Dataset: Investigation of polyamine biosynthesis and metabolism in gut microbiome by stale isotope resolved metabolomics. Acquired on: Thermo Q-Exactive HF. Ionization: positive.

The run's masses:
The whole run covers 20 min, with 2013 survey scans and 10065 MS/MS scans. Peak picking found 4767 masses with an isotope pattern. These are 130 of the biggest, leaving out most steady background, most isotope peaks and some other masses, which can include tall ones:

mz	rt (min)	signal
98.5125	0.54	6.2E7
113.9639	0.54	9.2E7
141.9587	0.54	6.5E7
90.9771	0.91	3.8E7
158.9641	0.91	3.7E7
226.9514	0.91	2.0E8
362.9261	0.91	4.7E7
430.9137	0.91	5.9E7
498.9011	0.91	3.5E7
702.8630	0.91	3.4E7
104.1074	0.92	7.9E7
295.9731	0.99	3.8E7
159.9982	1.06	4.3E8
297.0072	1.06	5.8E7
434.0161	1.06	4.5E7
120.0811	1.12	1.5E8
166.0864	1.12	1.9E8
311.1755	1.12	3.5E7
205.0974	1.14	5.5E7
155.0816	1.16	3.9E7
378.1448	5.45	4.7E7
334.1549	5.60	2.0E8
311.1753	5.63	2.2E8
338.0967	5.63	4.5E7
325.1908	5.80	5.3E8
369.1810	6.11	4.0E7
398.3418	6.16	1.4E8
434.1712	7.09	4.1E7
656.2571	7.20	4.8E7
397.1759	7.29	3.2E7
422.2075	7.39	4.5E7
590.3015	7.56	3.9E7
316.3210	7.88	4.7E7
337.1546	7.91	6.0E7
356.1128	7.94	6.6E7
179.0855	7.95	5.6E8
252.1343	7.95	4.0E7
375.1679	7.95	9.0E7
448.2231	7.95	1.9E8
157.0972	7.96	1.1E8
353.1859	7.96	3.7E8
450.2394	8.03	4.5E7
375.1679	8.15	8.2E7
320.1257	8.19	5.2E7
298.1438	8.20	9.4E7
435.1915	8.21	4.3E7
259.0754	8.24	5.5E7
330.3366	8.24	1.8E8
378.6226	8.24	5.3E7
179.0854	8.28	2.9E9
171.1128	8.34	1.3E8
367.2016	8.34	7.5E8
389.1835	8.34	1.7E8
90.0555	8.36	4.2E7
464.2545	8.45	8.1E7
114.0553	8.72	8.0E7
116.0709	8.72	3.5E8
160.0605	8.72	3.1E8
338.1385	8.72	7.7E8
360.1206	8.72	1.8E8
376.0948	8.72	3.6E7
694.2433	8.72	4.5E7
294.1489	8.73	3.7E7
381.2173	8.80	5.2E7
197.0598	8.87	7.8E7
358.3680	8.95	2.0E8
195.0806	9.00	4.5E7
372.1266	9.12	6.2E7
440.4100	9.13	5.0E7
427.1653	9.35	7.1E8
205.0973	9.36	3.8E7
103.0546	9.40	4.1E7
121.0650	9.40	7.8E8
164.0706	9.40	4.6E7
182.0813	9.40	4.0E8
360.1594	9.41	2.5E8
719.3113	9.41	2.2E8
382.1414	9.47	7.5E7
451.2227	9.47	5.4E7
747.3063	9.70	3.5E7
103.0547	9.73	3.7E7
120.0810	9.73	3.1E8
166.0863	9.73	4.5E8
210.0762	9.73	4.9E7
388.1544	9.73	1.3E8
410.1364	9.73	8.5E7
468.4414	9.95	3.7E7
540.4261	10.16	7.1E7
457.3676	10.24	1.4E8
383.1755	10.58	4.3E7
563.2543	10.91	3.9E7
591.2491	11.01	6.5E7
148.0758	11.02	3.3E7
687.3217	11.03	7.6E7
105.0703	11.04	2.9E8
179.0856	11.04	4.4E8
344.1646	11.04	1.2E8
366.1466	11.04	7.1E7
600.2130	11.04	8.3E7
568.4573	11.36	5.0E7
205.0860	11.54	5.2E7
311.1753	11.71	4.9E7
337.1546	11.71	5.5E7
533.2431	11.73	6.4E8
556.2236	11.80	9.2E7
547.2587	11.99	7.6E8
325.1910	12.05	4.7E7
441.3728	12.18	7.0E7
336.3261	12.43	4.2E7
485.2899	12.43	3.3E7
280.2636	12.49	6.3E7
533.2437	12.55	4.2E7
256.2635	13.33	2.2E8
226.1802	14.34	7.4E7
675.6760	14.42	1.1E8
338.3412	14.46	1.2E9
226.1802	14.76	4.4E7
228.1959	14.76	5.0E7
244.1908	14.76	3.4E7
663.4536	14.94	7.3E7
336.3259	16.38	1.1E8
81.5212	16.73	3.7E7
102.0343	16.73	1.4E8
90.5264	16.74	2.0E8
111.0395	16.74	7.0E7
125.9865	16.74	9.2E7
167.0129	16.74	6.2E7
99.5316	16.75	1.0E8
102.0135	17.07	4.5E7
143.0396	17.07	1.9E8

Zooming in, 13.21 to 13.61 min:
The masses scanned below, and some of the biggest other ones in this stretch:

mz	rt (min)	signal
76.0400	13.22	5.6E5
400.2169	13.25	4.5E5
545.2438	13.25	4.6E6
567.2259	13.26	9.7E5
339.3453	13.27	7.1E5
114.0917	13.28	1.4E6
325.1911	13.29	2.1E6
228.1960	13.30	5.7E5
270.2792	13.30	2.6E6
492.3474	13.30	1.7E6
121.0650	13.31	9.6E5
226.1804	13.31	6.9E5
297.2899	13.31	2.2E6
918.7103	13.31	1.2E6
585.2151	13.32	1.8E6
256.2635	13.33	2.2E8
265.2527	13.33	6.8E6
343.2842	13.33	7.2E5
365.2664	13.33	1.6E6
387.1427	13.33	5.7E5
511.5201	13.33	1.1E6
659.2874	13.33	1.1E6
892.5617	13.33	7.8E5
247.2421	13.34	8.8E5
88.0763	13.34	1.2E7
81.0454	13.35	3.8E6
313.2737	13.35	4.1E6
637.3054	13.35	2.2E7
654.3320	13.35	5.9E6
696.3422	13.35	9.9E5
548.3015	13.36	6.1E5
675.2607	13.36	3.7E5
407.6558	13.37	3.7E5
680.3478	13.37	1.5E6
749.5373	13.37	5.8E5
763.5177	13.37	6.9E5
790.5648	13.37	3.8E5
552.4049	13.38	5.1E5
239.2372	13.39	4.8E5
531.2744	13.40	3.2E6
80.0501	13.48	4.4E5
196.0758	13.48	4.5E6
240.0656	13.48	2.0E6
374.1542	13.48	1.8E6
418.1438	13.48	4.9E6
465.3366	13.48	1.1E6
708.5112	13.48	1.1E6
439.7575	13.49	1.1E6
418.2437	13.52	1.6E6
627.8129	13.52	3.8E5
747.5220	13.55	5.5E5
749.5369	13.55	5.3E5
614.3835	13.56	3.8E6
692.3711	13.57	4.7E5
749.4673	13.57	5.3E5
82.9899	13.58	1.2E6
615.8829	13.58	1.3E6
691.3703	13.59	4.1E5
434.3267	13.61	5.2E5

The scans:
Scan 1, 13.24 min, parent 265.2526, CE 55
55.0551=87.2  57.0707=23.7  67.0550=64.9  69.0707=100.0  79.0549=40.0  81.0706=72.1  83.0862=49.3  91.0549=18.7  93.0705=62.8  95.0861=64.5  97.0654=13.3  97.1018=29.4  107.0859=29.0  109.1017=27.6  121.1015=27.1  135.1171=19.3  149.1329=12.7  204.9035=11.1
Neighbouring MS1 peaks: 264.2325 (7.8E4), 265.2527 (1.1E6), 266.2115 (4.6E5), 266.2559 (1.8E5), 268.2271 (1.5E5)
The ion is C18H33O+. Estimated probability 1.00.
Peak formulas, by exact mass:
55.0551: C4H7+
57.0707: C4H9+
67.0550: C5H7+
69.0707: C5H9+
79.0549: C6H7+
81.0706: C6H9+
83.0862: C6H11+
91.0549: C7H7+
93.0705: C7H9+
95.0861: C7H11+
97.0654: C6H9O+
97.1018: C7H13+
107.0859: C8H11+
109.1017: C8H13+
121.1015: C9H13+
135.1171: C10H15+
149.1329: C11H17+

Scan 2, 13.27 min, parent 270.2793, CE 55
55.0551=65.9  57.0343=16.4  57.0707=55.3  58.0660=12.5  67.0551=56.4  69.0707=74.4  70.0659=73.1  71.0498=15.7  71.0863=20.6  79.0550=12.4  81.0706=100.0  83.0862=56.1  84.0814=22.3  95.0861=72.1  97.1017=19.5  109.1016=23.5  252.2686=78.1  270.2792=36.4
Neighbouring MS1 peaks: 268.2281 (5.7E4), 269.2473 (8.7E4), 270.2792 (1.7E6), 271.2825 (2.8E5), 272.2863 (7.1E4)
The ion is C17H36NO+. Estimated probability 1.00.
Peak formulas, by exact mass:
55.0551: C4H7+
57.0343: C3H5O+
57.0707: C4H9+
58.0660: C3H8N+
67.0551: C5H7+
69.0707: C5H9+
70.0659: C4H8N+
71.0498: C4H7O+
71.0863: C5H11+
79.0550: C6H7+
81.0706: C6H9+
83.0862: C6H11+
84.0814: C5H10N+
95.0861: C7H11+
97.1017: C7H13+
109.1016: C8H13+
252.2686: C17H34N+
270.2792: C17H36NO+ precursor

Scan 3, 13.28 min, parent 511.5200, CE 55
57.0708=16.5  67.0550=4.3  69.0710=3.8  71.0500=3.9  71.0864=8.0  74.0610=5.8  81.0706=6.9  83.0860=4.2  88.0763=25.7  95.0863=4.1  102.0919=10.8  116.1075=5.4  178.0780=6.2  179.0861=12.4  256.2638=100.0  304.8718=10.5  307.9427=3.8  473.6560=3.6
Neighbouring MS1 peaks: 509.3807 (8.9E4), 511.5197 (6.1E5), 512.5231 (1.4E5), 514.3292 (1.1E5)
The ion is C32H67N2O2+. Estimated probability 1.00.
Peak formulas, by exact mass:
57.0708: C4H9+
67.0550: C5H7+
71.0864: C5H11+
74.0610: C3H8NO+
81.0706: C6H9+
83.0860: C6H11+
88.0763: C4H10NO+
95.0863: C7H11+
102.0919: C5H12NO+
116.1075: C6H14NO+
256.2638: C16H34NO+

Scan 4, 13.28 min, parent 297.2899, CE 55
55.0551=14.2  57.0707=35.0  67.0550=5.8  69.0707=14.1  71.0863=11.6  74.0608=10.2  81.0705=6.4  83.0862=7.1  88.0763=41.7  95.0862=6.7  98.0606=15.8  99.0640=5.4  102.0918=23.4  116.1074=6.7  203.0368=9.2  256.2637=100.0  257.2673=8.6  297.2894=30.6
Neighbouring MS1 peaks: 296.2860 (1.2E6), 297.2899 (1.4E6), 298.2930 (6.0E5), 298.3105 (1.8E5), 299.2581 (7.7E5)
Tentative composition C18H37N2O+. This ion alone may not settle the call. Estimated probability 0.84.
Peak formulas, by exact mass:
55.0551: C4H7+
57.0707: C4H9+
67.0550: C5H7+
69.0707: C5H9+
71.0863: C5H11+
74.0608: C3H8NO+
81.0705: C6H9+
83.0862: C6H11+
88.0763: C4H10NO+
95.0862: C7H11+
98.0606: C5H8NO+
102.0918: C5H12NO+
116.1074: C6H14NO+
256.2637: C16H34NO+
297.2894: C18H37N2O+ precursor

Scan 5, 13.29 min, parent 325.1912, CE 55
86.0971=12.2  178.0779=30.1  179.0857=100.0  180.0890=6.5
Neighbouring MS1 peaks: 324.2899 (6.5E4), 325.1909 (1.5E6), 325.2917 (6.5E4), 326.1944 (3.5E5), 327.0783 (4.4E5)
The ion is C20H25N2O2+. Estimated probability 1.00. Likely class: Fluorenes.
Peak formulas, by exact mass:
86.0971: C5H12N+
178.0779: C14H10+•
179.0857: C14H11+

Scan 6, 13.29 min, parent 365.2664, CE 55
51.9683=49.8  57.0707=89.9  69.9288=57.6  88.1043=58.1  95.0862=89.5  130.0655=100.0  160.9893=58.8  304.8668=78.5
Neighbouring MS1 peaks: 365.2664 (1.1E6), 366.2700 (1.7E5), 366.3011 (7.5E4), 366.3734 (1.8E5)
Tentative composition C20H38NaO4+. This ion alone may not settle the call. Some main peaks are unassigned, so the spectrum may be mixed.

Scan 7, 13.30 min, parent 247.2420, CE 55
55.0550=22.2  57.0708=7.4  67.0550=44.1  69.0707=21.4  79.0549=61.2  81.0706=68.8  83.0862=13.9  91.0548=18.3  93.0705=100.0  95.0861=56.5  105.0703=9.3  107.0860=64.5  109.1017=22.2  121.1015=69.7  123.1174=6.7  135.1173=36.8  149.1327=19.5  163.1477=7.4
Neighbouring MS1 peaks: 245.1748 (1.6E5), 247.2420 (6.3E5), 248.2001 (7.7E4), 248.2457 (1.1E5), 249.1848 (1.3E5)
The ion is C18H31+. Estimated probability 1.00.
Peak formulas, by exact mass:
55.0550: C4H7+
57.0708: C4H9+
67.0550: C5H7+
69.0707: C5H9+
79.0549: C6H7+
81.0706: C6H9+
83.0862: C6H11+
91.0548: C7H7+
93.0705: C7H9+
95.0861: C7H11+
105.0703: C8H9+
107.0860: C8H11+
109.1017: C8H13+
121.1015: C9H13+
123.1174: C9H15+
135.1173: C10H15+
149.1327: C11H17+

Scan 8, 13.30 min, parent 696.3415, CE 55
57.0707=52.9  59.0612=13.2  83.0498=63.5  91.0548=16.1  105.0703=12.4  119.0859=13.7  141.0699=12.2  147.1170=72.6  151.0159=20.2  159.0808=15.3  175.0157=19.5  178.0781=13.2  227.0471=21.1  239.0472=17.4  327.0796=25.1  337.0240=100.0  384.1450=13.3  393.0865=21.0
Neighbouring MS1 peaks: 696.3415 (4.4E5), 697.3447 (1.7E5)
Small ions: 159.0808 C11H11O+, 147.1170 C11H15+, 119.0859 C9H11+, 105.0703 C8H9+, 91.0548 C7H7+, 83.0498 C5H7O+. Often a marker: 91.0548 (benzyl or tropylium); isomers are possible. Candidate ion formulas, none certain: C42H47N3NaO5+, score 0.09.

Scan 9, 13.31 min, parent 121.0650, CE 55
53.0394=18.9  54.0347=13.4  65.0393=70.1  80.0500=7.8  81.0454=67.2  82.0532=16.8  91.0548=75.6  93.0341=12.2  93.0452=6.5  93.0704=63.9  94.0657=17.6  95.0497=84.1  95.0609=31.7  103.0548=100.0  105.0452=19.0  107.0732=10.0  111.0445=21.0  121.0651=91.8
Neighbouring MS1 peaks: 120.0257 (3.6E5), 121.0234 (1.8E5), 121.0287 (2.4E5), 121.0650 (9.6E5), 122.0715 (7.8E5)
The ion is C8H9O+. Possibly formed in the source. Estimated probability 1.00.
Peak formulas, by exact mass:
53.0394: C4H5+
65.0393: C5H5+
91.0548: C7H7+
93.0341: C6H5O+
93.0704: C7H9+
95.0497: C6H7O+
103.0548: C8H7+
121.0651: C8H9O+ precursor

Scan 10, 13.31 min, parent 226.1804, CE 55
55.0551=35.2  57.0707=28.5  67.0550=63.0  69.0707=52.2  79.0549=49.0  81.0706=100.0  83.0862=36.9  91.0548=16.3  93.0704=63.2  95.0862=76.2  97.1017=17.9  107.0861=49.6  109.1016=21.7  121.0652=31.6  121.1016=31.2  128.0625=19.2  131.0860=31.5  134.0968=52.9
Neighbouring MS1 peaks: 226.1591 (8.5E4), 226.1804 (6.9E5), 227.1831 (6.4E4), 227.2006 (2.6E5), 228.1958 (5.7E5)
The ion is C13H24NO2+. Estimated probability 1.00.
Peak formulas, by exact mass:
55.0551: C4H7+
57.0707: C4H9+
67.0550: C5H7+
69.0707: C5H9+
79.0549: C6H7+
81.0706: C6H9+
83.0862: C6H11+
91.0548: C7H7+
93.0704: C7H9+
95.0862: C7H11+
97.1017: C7H13+
107.0861: C8H11+
109.1016: C8H13+
121.0652: C8H9O+
121.1016: C9H13+
131.0860: C10H11+

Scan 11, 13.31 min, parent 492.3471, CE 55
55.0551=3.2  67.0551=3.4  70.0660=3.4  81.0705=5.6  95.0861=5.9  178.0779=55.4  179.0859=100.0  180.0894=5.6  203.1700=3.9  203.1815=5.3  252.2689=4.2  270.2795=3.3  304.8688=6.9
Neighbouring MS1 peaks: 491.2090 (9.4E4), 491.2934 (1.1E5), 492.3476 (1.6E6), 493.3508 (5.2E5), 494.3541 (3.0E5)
Candidate ion formulas, none certain: C32H46NO3+, score 0.75. Top candidate: [M+H]+ of C32H45NO3. If C32H46NO3+: fragments: 252.2689 C17H34N+, 179.0859 C14H11+, 95.0861 C7H11+, 81.0705 C6H9+.

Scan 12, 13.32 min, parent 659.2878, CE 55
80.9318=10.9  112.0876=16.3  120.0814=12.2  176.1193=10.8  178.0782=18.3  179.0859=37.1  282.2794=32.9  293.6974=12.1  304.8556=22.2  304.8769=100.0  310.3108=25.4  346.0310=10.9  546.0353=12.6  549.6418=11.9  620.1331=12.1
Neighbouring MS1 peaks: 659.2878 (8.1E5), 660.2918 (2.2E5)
Small ions: 120.0814 C8H10N+, 112.0876 C5H10N3+.

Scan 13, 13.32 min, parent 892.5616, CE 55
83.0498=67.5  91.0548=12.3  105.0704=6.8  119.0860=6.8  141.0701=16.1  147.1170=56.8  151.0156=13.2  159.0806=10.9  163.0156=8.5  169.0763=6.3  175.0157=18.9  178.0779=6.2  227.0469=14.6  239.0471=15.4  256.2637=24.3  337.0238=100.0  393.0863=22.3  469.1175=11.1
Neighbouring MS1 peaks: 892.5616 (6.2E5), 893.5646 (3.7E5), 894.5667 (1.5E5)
Small ions: 159.0806 C11H11O+, 147.1170 C11H15+, 141.0701 C11H9+, 119.0860 C9H11+, 105.0704 C8H9+, 91.0548 C7H7+, 83.0498 C5H7O+.

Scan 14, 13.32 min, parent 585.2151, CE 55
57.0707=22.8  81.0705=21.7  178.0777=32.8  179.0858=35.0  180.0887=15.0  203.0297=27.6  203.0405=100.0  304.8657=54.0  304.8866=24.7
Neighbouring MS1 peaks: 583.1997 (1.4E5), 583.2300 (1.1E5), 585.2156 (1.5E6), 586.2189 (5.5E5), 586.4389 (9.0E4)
Tentative composition C35H34KN2O4+. This ion alone may not settle the call. Some main peaks are unassigned, so the spectrum may be mixed.

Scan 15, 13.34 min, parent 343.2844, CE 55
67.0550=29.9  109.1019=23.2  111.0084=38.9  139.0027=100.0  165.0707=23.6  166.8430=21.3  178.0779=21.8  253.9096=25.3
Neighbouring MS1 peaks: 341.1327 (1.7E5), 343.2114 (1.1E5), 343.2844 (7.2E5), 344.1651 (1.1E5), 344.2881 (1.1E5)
Tentative composition C20H39O4+.

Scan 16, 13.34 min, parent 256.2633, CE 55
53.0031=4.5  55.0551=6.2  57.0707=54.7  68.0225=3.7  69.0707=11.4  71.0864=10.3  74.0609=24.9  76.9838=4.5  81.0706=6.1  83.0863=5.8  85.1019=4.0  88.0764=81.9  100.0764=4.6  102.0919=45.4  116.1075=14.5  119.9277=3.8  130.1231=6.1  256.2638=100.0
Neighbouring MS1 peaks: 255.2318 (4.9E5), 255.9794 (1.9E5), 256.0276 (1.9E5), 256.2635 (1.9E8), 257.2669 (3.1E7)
The ion is C16H34NO+. Estimated probability 1.00. Likely class: Fatty Acyls. Possibly formed in the source.
Peak formulas, by exact mass:
55.0551: C4H7+
57.0707: C4H9+
69.0707: C5H9+
71.0864: C5H11+
74.0609: C3H8NO+
81.0706: C6H9+
83.0863: C6H11+
85.1019: C6H13+
88.0764: C4H10NO+
100.0764: C5H10NO+
102.0919: C5H12NO+
116.1075: C6H14NO+
130.1231: C7H16NO+
256.2638: C16H34NO+ precursor

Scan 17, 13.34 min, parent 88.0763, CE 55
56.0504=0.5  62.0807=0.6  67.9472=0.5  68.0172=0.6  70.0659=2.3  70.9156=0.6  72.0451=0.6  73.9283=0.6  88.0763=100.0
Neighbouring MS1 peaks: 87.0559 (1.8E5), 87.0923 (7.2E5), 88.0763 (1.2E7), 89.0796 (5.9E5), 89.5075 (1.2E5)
Losses from the precursor: H2O to 70.0659, CH4O to 56.0504. Small ions: 72.0451 C3H6NO+, 70.0659 C4H8N+. Often a marker: 70.0659 (proline immonium); isomers are possible.

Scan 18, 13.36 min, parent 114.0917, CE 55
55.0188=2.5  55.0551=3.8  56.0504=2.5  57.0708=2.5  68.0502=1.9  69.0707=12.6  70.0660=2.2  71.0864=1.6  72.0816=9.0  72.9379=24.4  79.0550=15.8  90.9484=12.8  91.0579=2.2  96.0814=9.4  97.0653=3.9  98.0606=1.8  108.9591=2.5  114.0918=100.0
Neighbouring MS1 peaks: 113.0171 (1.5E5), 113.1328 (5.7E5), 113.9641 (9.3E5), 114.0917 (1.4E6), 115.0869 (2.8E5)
Ion C6H12NO+, likely [M+H]+ of C6H11NO; structure open. Estimated probability 0.76.
Peak formulas, by exact mass:
55.0188: C3H3O+
55.0551: C4H7+
56.0504: C3H6N+
57.0708: C4H9+
68.0502: C4H6N+
69.0707: C5H9+
70.0660: C4H8N+
71.0864: C5H11+
72.0816: C4H10N+
79.0550: C6H7+
96.0814: C6H10N+
97.0653: C6H9O+
98.0606: C5H8NO+
114.0918: C6H12NO+ precursor
Chance of each structure:
Caprolactam, OC1=NCCCCC1 as [M+H]+, p=0.12
Aminocaproic acid, NCCCCCC(=O)O as [M+H-H2O]+, p=0.04
Leucine, CC(C)CC(N)C(=O)O as [M+H-H2O]+, p=0.04
3-iminohexan-2-one, CCCC(=N)C(C)=O as [M+H]+, p=0.03
other, p=0.77

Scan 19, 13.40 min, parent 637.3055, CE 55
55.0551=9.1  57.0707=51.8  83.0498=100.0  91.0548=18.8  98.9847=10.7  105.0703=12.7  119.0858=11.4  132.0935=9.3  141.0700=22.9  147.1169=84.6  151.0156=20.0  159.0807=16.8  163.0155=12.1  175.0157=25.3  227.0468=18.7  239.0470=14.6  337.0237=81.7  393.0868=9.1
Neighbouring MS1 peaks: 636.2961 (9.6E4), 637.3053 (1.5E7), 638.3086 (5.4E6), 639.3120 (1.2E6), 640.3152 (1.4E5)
Tentative composition C33H51O8P2+. Estimated probability 0.66.
Peak formulas, by exact mass:
55.0551: C4H7+
57.0707: C4H9+
83.0498: C5H7O+
91.0548: C7H7+
98.9847: H4O4P+
105.0703: C8H9+
119.0858: C9H11+
141.0700: C11H9+
147.1169: C11H15+
151.0156: C4H8O4P+
159.0807: C11H11O+
163.0155: C5H8O4P+
175.0157: C6H8O4P+
227.0468: C10H12O4P+
239.0470: C11H12O4P+
393.0868: C15H23O8P2+
Chance of each structure for C33H50O8P2 [M+H]+:
CC(C)(C)c1ccc(OP2(=O)OCC3(CO2)COP(=O)(Oc2ccc(C(C)(C)C)cc2C(C)(C)C)OC3)c(C(C)(C)C)c1, p=0.49
other, p=0.51

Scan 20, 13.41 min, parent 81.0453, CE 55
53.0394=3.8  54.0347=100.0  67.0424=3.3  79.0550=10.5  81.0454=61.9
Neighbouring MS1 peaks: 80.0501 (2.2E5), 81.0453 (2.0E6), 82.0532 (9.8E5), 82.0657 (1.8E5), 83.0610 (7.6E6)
Losses from the precursor: HCN to 54.0347.

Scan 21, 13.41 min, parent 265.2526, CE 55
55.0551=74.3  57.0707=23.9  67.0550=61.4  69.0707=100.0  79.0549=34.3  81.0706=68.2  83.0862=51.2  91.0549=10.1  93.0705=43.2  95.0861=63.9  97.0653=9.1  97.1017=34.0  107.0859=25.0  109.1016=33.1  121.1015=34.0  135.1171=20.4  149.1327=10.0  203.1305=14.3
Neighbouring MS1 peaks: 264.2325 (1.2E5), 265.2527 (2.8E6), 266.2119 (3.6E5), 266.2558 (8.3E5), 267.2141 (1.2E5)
[M+H-H2O]+ of FA 18:1, C18H34O2; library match, given at the level the spectrum supports.
Peak formulas, by exact mass:
55.0551: C4H7+
57.0707: C4H9+
67.0550: C5H7+
69.0707: C5H9+
79.0549: C6H7+
81.0706: C6H9+
83.0862: C6H11+
91.0549: C7H7+
93.0705: C7H9+
95.0861: C7H11+
97.0653: C6H9O+
97.1017: C7H13+
107.0859: C8H11+
109.1016: C8H13+
121.1015: C9H13+
135.1171: C10H15+
149.1327: C11H17+

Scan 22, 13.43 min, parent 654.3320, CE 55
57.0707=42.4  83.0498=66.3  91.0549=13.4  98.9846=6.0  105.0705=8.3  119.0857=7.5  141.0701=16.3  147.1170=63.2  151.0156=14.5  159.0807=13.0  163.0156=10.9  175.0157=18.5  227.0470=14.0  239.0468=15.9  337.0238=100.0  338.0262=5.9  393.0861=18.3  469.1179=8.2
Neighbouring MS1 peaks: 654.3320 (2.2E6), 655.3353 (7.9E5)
Elutes with scan 19, and together they fit one molecule, C33H50O8P2, as [M+H]+ there and [M+NH4]+ here. The ion is then C33H54NO8P2+.
Peak formulas, by exact mass:
57.0707: C4H9+
83.0498: C5H7O+
91.0549: C7H7+
98.9846: H4O4P+
105.0705: C8H9+
119.0857: C9H11+
141.0701: C11H9+
147.1170: C11H15+
151.0156: C4H8O4P+
159.0807: C11H11O+
163.0156: C5H8O4P+
175.0157: C6H8O4P+
227.0470: C10H12O4P+
239.0468: C11H12O4P+
Chance of each structure for C33H50O8P2 [M+NH4]+:
CC(C)(C)c1ccc(OP2(=O)OCC3(CO2)COP(=O)(Oc2ccc(C(C)(C)C)cc2C(C)(C)C)OC3)c(C(C)(C)C)c1, p=0.41
other, p=0.59

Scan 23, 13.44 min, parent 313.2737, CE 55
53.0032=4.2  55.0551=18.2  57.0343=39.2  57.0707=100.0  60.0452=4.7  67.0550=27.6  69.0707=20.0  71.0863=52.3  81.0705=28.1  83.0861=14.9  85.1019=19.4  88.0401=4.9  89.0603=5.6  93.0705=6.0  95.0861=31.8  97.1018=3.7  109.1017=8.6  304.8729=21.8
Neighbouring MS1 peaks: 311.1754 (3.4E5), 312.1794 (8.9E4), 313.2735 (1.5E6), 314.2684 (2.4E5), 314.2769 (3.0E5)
A weak lead: MG 16:0, C19H38O4, [M+H-H2O]+. Estimated probability 0.58.
Peak formulas, by exact mass:
53.0032: C3HO+
55.0551: C4H7+
57.0343: C3H5O+
57.0707: C4H9+
67.0550: C5H7+
69.0707: C5H9+
71.0863: C5H11+
81.0705: C6H9+
83.0861: C6H11+
85.1019: C6H13+
93.0705: C7H9+
95.0861: C7H11+
109.1017: C8H13+

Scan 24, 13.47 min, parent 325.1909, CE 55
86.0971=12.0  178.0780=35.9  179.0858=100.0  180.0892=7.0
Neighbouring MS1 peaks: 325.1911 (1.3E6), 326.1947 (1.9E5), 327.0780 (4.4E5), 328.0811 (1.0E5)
The ion is C20H25N2O2+. Estimated probability 1.00. Likely class: Fluorenes.
Peak formulas, by exact mass:
86.0971: C5H12N+
178.0780: C14H10+•
179.0858: C14H11+

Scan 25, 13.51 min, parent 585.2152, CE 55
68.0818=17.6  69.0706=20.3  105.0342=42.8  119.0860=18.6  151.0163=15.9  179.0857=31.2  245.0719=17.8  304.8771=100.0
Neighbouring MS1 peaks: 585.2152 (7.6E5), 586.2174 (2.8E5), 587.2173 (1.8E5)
Ion C35H34KN2O4+, likely [M+K]+ of C35H34N2O4; structure open. This ion alone may not settle the call. Estimated probability 0.81.
Peak formulas, by exact mass:
69.0706: C5H9+
105.0342: C7H5O+
119.0860: C9H11+
151.0163: C6H8KO2+
179.0857: C14H11+
245.0719: C16H9N2O+

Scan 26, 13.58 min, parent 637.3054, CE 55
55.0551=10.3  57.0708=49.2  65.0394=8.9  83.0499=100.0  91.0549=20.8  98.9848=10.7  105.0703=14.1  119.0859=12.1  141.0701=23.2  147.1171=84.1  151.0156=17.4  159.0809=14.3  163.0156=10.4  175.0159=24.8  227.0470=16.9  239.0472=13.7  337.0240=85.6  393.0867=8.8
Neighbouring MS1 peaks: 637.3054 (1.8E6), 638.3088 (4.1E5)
Comes out with scan 22, and the two masses fit one molecule, C33H50O8P2, as [M+NH4]+ there and [M+H]+ here. The ion is then C33H51O8P2+.
Peak formulas, by exact mass:
55.0551: C4H7+
57.0708: C4H9+
65.0394: C5H5+
83.0499: C5H7O+
91.0549: C7H7+
98.9848: H4O4P+
105.0703: C8H9+
119.0859: C9H11+
141.0701: C11H9+
147.1171: C11H15+
151.0156: C4H8O4P+
159.0809: C11H11O+
163.0156: C5H8O4P+
175.0159: C6H8O4P+
227.0470: C10H12O4P+
239.0472: C11H12O4P+
393.0867: C15H23O8P2+
Chance of each structure for C33H50O8P2 [M+H]+:
CC(C)(C)c1ccc(OP2(=O)OCC3(CO2)COP(=O)(Oc2ccc(C(C)(C)C)cc2C(C)(C)C)OC3)c(C(C)(C)C)c1, p=0.49
other, p=0.51

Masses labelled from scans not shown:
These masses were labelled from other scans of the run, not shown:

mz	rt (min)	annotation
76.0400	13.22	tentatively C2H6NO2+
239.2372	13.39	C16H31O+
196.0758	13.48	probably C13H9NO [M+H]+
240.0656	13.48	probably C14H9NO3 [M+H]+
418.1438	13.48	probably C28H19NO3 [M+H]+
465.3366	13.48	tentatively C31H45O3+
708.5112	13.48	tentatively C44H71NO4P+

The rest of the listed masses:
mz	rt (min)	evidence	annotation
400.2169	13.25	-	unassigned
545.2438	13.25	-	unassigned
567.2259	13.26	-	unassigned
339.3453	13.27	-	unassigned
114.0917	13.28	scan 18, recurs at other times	probably C6H11NO [M+H]+ (perhaps background, or a peak's tail)
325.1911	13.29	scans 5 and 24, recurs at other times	C20H25N2O2+ (perhaps background, or a peak's tail)
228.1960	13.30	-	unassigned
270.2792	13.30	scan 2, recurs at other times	C17H36NO+ (perhaps background, or a peak's tail)
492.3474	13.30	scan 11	unassigned
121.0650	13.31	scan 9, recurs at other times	C8H9O+ (perhaps background, or a peak's tail)
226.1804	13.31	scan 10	C13H24NO2+
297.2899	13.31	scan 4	tentatively C18H37N2O+
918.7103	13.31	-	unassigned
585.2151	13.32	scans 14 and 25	probably C35H34N2O4 [M+K]+
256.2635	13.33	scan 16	C16H34NO+
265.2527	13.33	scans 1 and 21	putatively FA 18:1, C18H34O2 [M+H-H2O]+
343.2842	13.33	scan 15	tentatively C20H39O4+
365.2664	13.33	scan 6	tentatively C20H38NaO4+ (the spectrum may be mixed)
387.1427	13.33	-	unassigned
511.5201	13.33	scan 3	C32H67N2O2+
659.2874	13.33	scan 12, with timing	probably [M+Na]+ of the molecule that gives 654.3320 (C33H50O8P2)
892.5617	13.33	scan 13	unassigned
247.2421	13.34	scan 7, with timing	probably [M+H-2H2O]+ of the molecule that gives 265.2527 (putatively FA 18:1)
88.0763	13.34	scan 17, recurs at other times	unassigned (perhaps background, or a peak's tail)
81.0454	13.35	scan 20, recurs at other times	unassigned (perhaps background, or a peak's tail)
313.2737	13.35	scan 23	tentatively MG 16:0, C19H38O4 [M+H-H2O]+
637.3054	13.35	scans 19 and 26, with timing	probably [M+H]+ of the molecule that gives 654.3320 (C33H50O8P2)
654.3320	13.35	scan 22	probably C33H50O8P2 [M+NH4]+
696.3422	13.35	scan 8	unassigned
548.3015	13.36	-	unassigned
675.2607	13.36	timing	probably [M+K]+ of the molecule that gives 654.3320 (C33H50O8P2)
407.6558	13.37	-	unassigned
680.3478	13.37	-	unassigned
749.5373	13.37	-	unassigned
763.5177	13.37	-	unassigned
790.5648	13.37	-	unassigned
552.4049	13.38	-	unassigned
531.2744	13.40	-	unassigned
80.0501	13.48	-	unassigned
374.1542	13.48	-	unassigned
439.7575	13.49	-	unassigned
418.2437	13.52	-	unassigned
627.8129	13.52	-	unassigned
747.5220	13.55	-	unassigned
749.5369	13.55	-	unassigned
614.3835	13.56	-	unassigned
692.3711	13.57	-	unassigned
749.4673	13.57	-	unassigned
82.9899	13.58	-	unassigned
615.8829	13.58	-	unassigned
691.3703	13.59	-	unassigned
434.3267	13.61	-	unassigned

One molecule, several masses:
- At 13.33 min, 2 masses probably come from one molecule, putatively FA 18:1 (C18H34O2): 265.2527 [M+H-H2O]+ and 247.2421 [M+H-2H2O]+.
- At 13.35 min, 4 masses probably come from one molecule, C33H50O8P2: 654.3320 [M+NH4]+, 637.3054 [M+H]+, 659.2874 [M+Na]+ and 675.2607 [M+K]+.